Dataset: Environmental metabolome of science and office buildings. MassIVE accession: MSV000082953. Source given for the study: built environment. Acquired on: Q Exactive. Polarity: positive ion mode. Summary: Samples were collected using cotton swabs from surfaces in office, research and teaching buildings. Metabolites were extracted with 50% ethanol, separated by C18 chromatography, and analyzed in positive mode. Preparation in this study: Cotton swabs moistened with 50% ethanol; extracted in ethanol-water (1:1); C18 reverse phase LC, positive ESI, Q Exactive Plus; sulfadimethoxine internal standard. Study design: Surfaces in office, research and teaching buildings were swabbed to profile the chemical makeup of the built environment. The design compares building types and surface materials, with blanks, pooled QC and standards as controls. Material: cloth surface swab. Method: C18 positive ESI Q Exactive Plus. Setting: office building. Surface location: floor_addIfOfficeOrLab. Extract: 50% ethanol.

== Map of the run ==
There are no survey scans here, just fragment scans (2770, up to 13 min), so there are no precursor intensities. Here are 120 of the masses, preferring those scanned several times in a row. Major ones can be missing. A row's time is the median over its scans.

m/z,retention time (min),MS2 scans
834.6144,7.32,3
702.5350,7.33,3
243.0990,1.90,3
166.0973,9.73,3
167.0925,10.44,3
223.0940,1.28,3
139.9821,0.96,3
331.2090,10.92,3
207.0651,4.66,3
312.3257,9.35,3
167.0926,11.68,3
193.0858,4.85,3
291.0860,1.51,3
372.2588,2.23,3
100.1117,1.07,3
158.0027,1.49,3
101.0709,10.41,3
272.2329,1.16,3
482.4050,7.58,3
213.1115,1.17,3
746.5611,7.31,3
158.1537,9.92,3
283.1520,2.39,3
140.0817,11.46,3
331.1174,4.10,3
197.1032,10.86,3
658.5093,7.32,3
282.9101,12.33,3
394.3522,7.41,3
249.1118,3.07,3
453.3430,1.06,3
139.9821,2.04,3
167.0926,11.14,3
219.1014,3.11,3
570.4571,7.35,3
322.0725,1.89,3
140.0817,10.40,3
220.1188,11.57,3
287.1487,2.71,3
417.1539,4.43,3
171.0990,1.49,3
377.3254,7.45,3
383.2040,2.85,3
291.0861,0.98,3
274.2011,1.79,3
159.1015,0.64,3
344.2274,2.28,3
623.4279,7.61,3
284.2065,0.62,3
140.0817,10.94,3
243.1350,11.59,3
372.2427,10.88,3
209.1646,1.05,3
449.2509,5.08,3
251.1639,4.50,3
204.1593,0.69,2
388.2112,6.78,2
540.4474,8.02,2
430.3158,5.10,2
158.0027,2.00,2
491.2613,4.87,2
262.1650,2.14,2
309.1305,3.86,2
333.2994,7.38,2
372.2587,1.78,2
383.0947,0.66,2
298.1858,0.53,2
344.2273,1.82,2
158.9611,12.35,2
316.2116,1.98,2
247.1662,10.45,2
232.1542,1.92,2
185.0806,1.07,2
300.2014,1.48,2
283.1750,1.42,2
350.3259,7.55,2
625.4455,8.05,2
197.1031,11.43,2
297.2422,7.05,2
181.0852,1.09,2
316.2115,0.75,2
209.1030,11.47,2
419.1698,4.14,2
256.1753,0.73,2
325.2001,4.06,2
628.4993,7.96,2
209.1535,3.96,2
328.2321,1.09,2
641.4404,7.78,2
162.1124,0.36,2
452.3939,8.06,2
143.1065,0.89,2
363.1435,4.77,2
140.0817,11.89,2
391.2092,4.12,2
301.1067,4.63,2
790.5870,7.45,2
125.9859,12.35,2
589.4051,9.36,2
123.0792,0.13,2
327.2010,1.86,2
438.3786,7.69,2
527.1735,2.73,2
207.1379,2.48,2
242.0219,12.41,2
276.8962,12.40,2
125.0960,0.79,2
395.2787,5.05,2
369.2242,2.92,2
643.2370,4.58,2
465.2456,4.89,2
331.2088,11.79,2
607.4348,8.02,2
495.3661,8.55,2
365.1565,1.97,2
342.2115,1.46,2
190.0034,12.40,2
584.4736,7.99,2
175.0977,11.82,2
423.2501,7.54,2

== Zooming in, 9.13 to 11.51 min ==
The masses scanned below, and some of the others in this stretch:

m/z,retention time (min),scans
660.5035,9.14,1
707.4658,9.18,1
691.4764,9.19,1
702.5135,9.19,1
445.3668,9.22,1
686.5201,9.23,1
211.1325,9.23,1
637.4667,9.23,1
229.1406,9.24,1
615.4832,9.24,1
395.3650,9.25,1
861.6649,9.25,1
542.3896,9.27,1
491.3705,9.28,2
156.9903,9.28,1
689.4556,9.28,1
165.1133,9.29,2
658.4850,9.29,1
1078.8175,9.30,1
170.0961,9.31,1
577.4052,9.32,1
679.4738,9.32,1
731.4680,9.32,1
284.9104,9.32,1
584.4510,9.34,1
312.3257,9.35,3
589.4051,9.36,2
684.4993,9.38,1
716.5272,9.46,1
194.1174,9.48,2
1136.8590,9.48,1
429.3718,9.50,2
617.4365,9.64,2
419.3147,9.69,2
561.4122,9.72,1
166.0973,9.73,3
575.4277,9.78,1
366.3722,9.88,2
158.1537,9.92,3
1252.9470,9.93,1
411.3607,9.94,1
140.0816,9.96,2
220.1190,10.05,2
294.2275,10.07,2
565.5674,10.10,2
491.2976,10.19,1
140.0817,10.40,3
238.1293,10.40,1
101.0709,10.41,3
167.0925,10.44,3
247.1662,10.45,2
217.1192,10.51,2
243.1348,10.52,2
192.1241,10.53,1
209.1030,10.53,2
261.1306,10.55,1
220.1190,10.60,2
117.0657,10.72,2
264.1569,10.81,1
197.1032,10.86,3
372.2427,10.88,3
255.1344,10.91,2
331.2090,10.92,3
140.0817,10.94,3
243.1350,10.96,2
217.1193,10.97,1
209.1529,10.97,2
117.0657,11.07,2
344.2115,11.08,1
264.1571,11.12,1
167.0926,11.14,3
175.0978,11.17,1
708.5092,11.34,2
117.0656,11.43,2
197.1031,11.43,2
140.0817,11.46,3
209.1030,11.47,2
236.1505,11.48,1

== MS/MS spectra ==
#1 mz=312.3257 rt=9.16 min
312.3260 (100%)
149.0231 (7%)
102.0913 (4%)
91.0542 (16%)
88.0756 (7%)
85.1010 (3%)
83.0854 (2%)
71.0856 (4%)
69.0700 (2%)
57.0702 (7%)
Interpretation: Ion formula C20H42NO+; adduct and structure open. Confidence 0.99.
Fragment ions: m/z 312.3260 C20H42NO+ (precursor) | m/z 102.0913 C5H12NO+ | m/z 88.0756 C4H10NO+ | m/z 85.1010 C6H13+ | m/z 83.0854 C6H11+ | m/z 71.0856 C5H11+ | m/z 69.0700 C5H9+ | m/z 57.0702 C4H9+

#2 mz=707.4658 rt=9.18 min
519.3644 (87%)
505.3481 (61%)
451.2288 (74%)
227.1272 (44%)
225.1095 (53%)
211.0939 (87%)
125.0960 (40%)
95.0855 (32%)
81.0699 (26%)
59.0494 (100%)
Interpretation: By mass alone: 125.0960 C8H13O+, 95.0855 C7H11+, 81.0699 C6H9+, 59.0494 C3H7O+. No formula scored well. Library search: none.

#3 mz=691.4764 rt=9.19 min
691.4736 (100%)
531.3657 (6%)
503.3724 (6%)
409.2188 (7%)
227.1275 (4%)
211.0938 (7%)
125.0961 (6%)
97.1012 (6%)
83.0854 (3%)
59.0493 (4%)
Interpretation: Ion formula probably C38H68NaO9+.
Fragment ions: m/z 691.4736 C38H68NaO9+ (precursor) | m/z 531.3657 C30H52NaO6+ loss of C8H16O3 | m/z 503.3724 C31H51O5+ | m/z 409.2188 C20H34NaO7+ | m/z 227.1275 C12H19O4+ | m/z 211.0938 C9H16NaO4+ | m/z 125.0961 C8H13O+ | m/z 97.1012 C7H13+ | m/z 83.0854 C6H11+ | m/z 59.0493 C3H7O+

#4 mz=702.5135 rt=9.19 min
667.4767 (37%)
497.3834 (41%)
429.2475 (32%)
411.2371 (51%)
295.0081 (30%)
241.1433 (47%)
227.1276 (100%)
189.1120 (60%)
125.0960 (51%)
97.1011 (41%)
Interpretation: Ion formula probably C38H72NO10+.
Fragment ions: m/z 667.4767 C38H67O9+ loss of H2O + NH3 | m/z 497.3834 C29H53O6+ | m/z 429.2475 C22H37O8+ | m/z 241.1433 C13H21O4+ | m/z 227.1276 C12H19O4+ | m/z 189.1120 C9H17O4+ | m/z 125.0960 C8H13O+ | m/z 97.1011 C7H13+

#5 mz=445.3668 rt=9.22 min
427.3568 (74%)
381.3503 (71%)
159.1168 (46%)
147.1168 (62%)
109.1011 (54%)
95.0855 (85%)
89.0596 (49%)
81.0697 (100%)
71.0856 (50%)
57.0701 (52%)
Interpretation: Likely formula C29H48O3 ([M+H]+, ion C29H49O3+). Confidence 0.82. Likely class: Steroids and steroid derivatives.
Fragment ions: m/z 427.3568 C29H47O2+ loss of H2O | m/z 381.3503 C28H45+ loss of CH2O2 + H2O | m/z 159.1168 C12H15+ | m/z 147.1168 C11H15+ | m/z 109.1011 C8H13+ | m/z 95.0855 C7H11+ | m/z 81.0697 C6H9+ | m/z 71.0856 C5H11+ | m/z 57.0701 C4H9+

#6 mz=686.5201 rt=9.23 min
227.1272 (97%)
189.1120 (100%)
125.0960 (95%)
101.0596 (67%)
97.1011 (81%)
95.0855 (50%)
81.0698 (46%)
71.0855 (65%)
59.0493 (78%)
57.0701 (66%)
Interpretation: Ion formula C38H72NO9+; adduct and structure open. Confidence 0.93. Likely class: Glycerolipids.
Fragment ions: m/z 227.1272 C12H19O4+ | m/z 189.1120 C9H17O4+ | m/z 125.0960 C8H13O+ | m/z 101.0596 C5H9O2+ | m/z 97.1011 C7H13+ | m/z 95.0855 C7H11+ | m/z 81.0698 C6H9+ | m/z 71.0855 C5H11+ | m/z 59.0493 C3H7O+ | m/z 57.0701 C4H9+

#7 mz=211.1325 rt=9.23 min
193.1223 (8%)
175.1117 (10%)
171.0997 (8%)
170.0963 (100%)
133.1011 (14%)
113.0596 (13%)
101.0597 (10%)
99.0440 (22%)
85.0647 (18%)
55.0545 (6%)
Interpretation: Likely formula C12H18O3 ([M+H]+, ion C12H19O3+). Much of the strong signal is not assigned to this ion.

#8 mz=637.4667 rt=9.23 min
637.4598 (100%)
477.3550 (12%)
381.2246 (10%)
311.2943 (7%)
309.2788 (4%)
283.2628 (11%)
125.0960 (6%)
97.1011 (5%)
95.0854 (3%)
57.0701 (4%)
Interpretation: By mass alone: 125.0960 C8H13O+, 97.1011 C7H13+, 95.0854 C7H11+, 57.0701 C4H9+. No formula scored well. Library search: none.

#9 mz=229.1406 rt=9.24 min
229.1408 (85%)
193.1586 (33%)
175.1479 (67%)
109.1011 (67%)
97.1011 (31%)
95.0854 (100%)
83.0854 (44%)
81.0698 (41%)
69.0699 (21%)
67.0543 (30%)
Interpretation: No formula scored well. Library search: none.

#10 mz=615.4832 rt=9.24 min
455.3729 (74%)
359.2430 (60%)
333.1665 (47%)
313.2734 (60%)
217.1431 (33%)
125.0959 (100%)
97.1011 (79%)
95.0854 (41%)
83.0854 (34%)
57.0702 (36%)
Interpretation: Ion formula probably C35H67O8+.
Fragment ions: m/z 455.3729 C27H51O5+ loss of C8H16O3 | m/z 359.2430 C19H35O6+ | m/z 313.2734 C19H37O3+ | m/z 217.1431 C11H21O4+ | m/z 125.0959 C8H13O+ | m/z 97.1011 C7H13+ | m/z 95.0854 C7H11+ | m/z 83.0854 C6H11+ | m/z 57.0702 C4H9+

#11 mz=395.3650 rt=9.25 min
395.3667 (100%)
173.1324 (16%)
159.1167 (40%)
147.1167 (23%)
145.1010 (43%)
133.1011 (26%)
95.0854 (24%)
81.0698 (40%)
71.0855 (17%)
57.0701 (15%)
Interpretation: Likely formula C29H50O2 ([M+H-2H2O]+, ion C29H47+). Confidence 0.86. Likely class: Steroids and steroid derivatives.
Fragment ions: m/z 395.3667 C29H47+ (precursor) | m/z 173.1324 C13H17+ | m/z 159.1167 C12H15+ | m/z 147.1167 C11H15+ | m/z 145.1010 C11H13+ | m/z 133.1011 C10H13+ | m/z 95.0854 C7H11+ | m/z 81.0698 C6H9+ | m/z 71.0855 C5H11+ | m/z 57.0701 C4H9+

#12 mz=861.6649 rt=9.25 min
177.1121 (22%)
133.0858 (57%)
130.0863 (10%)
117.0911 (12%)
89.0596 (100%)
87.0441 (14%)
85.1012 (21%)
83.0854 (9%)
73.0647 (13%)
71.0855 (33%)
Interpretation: By mass alone: 133.0858 C6H13O3+, 130.0863 C6H12NO2+, 117.0911 C6H13O2+, 89.0596 C4H9O2+, 87.0441 C4H7O2+, 85.1012 C6H13+, 83.0854 C6H11+, 73.0647 C4H9O+, 71.0855 C5H11+. Possible markers: 133.0858 (polyethylene glycol unit), 89.0596 (polyethylene glycol unit). No formula scored well. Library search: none.

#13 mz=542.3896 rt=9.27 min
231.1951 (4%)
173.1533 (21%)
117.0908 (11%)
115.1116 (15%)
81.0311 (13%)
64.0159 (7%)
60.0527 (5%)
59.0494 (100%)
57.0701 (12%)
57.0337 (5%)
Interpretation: Ion formula probably C26H56NO10+. The call may need more than this one scan. Confidence 0.64.
Fragment ions: m/z 231.1951 C13H27O3+ | m/z 173.1533 C10H21O2+ | m/z 117.0908 C6H13O2+ | m/z 115.1116 C7H15O+ | m/z 59.0494 C3H7O+ | m/z 57.0701 C4H9+ | m/z 57.0337 C3H5O+

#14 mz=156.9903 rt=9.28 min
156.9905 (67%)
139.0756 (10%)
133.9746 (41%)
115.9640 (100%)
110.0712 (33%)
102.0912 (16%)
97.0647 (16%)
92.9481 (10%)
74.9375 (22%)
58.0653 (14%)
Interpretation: Reads as inorganic or metal-containing ion. A better scan would help confirm this. Confidence 0.78.

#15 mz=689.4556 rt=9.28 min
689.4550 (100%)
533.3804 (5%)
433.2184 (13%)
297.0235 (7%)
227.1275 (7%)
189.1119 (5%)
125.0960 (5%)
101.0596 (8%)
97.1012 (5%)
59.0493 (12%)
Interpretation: By mass alone: 125.0960 C8H13O+, 101.0596 C5H9O2+, 97.1012 C7H13+, 59.0493 C3H7O+. No formula scored well. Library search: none.

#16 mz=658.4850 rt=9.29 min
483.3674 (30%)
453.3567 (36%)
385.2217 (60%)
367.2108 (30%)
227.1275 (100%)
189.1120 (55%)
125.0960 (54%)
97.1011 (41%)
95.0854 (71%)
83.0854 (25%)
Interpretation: Ion formula probably C36H68NO9+.
Fragment ions: m/z 483.3674 C28H51O6+ loss of C8H17NO3 | m/z 453.3567 C27H49O5+ | m/z 385.2217 C20H33O7+ | m/z 227.1275 C12H19O4+ | m/z 189.1120 C9H17O4+ | m/z 125.0960 C8H13O+ | m/z 97.1011 C7H13+ | m/z 95.0854 C7H11+ | m/z 83.0854 C6H11+

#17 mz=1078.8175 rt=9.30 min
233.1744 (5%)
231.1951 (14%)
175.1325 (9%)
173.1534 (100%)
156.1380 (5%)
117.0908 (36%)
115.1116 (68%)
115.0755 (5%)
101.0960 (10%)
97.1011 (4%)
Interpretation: By mass alone: 173.1534 C10H21O2+, 117.0908 C6H13O2+, 115.1116 C7H15O+, 115.0755 C6H11O2+, 101.0960 C6H13O+. No formula scored well. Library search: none.

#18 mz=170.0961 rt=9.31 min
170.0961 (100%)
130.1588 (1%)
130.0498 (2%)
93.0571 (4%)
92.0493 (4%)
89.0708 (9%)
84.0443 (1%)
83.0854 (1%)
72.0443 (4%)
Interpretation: Ion formula C12H12N+; adduct and structure open. Possibly formed in the source.

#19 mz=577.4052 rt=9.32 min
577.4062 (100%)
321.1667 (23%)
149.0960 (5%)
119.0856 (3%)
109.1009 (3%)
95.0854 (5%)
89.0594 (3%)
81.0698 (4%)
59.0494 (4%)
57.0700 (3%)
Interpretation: Ion formula probably C32H58NaO7+. Confidence 0.56.
Fragment ions: m/z 577.4062 C32H58NaO7+ (precursor) | m/z 321.1667 C16H26NaO5+ | m/z 149.0960 C10H13O+ | m/z 119.0856 C9H11+ | m/z 109.1009 C8H13+ | m/z 95.0854 C7H11+ | m/z 81.0698 C6H9+ | m/z 59.0494 C3H7O+ | m/z 57.0700 C4H9+

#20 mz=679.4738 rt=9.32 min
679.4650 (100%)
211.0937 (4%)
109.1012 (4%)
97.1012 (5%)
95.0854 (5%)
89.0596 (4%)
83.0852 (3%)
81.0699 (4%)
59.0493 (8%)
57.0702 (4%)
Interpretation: By mass alone: 109.1012 C8H13+, 97.1012 C7H13+, 95.0854 C7H11+, 89.0596 C4H9O2+, 83.0852 C6H11+, 81.0699 C6H9+, 59.0493 C3H7O+, 57.0702 C4H9+. Possible markers: 89.0596 (polyethylene glycol unit). Candidate ion formulas, none certain: C37H68NaO9+ 0.31. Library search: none.

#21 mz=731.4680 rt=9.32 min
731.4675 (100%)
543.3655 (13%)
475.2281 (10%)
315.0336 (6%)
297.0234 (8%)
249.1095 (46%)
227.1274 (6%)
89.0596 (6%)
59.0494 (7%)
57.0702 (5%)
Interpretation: Ion formula probably C40H68NaO10+. This ion alone may not settle the call. Confidence 0.69.
Fragment ions: m/z 731.4675 C40H68NaO10+ (precursor) | m/z 543.3655 C31H52NaO6+ loss of C9H16O4 | m/z 475.2281 C24H36NaO8+ | m/z 315.0336 C12H11O10+ | m/z 297.0234 C12H9O9+ | m/z 249.1095 C12H18NaO4+ | m/z 227.1274 C12H19O4+ | m/z 59.0494 C3H7O+ | m/z 57.0702 C4H9+

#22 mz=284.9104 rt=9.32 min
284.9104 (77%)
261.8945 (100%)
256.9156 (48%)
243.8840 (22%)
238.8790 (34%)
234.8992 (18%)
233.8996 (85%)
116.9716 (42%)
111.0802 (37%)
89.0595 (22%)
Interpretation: Reads as inorganic or metal-containing ion. Confidence 0.80.

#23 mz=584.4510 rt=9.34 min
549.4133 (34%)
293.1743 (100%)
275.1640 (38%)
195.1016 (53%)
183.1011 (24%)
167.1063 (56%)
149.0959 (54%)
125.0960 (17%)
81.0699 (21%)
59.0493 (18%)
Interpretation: Ion formula probably C33H62NO7+. Confidence 0.58.
Fragment ions: m/z 549.4133 C33H57O6+ loss of H2O + NH3 | m/z 293.1743 C17H25O4+ | m/z 275.1640 C17H23O3+ | m/z 195.1016 C11H15O3+ | m/z 183.1011 C10H15O3+ | m/z 167.1063 C10H15O2+ | m/z 149.0959 C10H13O+ | m/z 125.0960 C8H13O+ | m/z 81.0699 C6H9+ | m/z 59.0493 C3H7O+

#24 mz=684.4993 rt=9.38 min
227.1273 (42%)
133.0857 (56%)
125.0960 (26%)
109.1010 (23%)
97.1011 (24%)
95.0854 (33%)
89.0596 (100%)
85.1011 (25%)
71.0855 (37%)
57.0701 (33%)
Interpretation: By mass alone: 133.0857 C6H13O3+, 125.0960 C8H13O+, 109.1010 C8H13+, 97.1011 C7H13+, 95.0854 C7H11+, 89.0596 C4H9O2+, 85.1011 C6H13+, 71.0855 C5H11+, 57.0701 C4H9+. Possible markers: 133.0857 (polyethylene glycol unit), 89.0596 (polyethylene glycol unit). No formula scored well. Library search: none.

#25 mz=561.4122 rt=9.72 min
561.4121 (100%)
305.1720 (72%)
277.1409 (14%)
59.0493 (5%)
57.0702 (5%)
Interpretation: Likely formula C32H58O6 ([M+Na]+, ion C32H58NaO6+). Confidence 0.98. Likely class: Fatty Acyls.
Fragment ions: m/z 561.4121 C32H58NaO6+ (precursor) | m/z 305.1720 C16H26NaO4+ | m/z 277.1409 C14H22NaO4+ | m/z 59.0493 C3H7O+ | m/z 57.0702 C4H9+

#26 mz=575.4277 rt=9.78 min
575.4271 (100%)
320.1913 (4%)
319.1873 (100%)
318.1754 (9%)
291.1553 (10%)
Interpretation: Likely formula C33H60O6 ([M+Na]+, ion C33H60NaO6+). Confidence 0.94.
Fragment ions: m/z 575.4271 C33H60NaO6+ (precursor) | m/z 319.1873 C17H28NaO4+

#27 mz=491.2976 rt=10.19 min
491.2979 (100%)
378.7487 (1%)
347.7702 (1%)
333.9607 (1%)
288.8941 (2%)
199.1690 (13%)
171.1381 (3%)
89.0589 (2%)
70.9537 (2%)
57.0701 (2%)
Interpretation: By mass alone: 171.1381 C10H19O2+, 57.0701 C4H9+. Candidate ion formulas, none certain: C26H44NaO7+ 0.11. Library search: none.

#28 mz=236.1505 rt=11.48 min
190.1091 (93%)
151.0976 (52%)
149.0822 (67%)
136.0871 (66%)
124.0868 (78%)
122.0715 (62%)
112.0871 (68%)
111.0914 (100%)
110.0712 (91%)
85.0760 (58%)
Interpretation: Ion formula probably C11H18N5O+. This ion alone may not settle the call. Confidence 0.78.
Fragment ions: m/z 190.1091 C9H12N5+ loss of C2H6O | m/z 151.0976 C7H11N4+ loss of C4H7NO | m/z 149.0822 C7H9N4+ loss of C4H9NO | m/z 136.0871 C7H10N3+ loss of C4H8N2O | m/z 124.0868 C6H10N3+ loss of C5H8N2O | m/z 122.0715 C6H8N3+ loss of C5H10N2O | m/z 112.0871 C5H10N3+ loss of C6H8N2O | m/z 111.0914 C6H11N2+ loss of C5H7N3O | m/z 110.0712 C5H8N3+ loss of C6H10N2O | m/z 85.0760 C4H9N2+ loss of C7H9N3O

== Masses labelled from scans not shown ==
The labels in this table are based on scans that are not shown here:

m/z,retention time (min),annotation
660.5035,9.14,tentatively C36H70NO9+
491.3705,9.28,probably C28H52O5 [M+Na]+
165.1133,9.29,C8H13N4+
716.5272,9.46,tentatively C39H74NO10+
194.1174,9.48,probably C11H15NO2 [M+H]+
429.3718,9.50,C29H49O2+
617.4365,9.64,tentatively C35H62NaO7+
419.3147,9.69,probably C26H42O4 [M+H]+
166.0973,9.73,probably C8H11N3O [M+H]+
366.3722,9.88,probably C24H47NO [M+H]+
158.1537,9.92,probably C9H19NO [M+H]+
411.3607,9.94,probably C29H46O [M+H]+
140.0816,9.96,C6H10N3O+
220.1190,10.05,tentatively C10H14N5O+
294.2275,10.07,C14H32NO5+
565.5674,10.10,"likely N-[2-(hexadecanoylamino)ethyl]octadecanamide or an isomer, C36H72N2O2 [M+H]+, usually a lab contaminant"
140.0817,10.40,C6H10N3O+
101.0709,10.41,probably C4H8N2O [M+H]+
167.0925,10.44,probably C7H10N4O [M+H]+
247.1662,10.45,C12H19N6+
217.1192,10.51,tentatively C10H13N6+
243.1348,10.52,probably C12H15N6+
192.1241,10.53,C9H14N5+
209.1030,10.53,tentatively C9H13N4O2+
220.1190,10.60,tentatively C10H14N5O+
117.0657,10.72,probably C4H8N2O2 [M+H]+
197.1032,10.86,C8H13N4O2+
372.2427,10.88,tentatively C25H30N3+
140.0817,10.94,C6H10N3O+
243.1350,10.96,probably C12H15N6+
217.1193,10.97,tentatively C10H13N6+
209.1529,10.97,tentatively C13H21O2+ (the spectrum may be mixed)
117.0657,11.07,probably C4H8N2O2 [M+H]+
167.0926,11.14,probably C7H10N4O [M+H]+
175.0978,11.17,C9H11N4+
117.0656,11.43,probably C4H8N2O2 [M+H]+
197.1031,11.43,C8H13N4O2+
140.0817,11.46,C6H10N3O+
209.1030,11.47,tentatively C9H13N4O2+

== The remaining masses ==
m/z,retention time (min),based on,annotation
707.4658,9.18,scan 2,unlabelled
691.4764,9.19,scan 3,tentatively C38H68NaO9+
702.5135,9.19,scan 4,tentatively C38H72NO10+
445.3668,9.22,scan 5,probably C29H48O3 [M+H]+
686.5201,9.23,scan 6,C38H72NO9+
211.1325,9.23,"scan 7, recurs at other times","probably C12H18O3 [M+H]+ (the spectrum may be mixed) (perhaps background, or a peak's tail)"
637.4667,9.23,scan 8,unlabelled
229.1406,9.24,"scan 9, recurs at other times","unlabelled (perhaps background, or a peak's tail)"
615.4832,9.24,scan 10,tentatively C35H67O8+
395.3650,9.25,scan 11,probably C29H50O2 [M+H-2H2O]+
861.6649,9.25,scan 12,unlabelled
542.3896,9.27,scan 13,tentatively C26H56NO10+
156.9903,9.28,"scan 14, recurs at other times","probably an inorganic or metal-containing ion (perhaps background, or a peak's tail)"
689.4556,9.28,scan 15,unlabelled
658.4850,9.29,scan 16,tentatively C36H68NO9+
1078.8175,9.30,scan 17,unlabelled
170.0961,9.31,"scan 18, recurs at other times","probably C12H12N+ (perhaps background, or a peak's tail)"
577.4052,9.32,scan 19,tentatively C32H58NaO7+
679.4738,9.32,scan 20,unlabelled
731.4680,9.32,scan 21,tentatively C40H68NaO10+
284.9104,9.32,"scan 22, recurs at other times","probably an inorganic or metal-containing ion (perhaps background, or a peak's tail)"
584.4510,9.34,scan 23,tentatively C33H62NO7+
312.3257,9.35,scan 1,C20H42NO+
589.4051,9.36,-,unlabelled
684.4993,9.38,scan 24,unlabelled
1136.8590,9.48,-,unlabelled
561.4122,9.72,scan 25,probably C32H58O6 [M+Na]+
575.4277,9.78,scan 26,probably C33H60O6 [M+Na]+
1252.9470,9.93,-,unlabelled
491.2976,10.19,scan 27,unlabelled
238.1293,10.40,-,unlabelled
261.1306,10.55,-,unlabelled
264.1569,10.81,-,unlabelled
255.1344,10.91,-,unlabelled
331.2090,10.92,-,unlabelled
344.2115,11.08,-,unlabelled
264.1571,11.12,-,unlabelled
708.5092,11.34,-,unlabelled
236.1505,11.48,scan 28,tentatively C11H18N5O+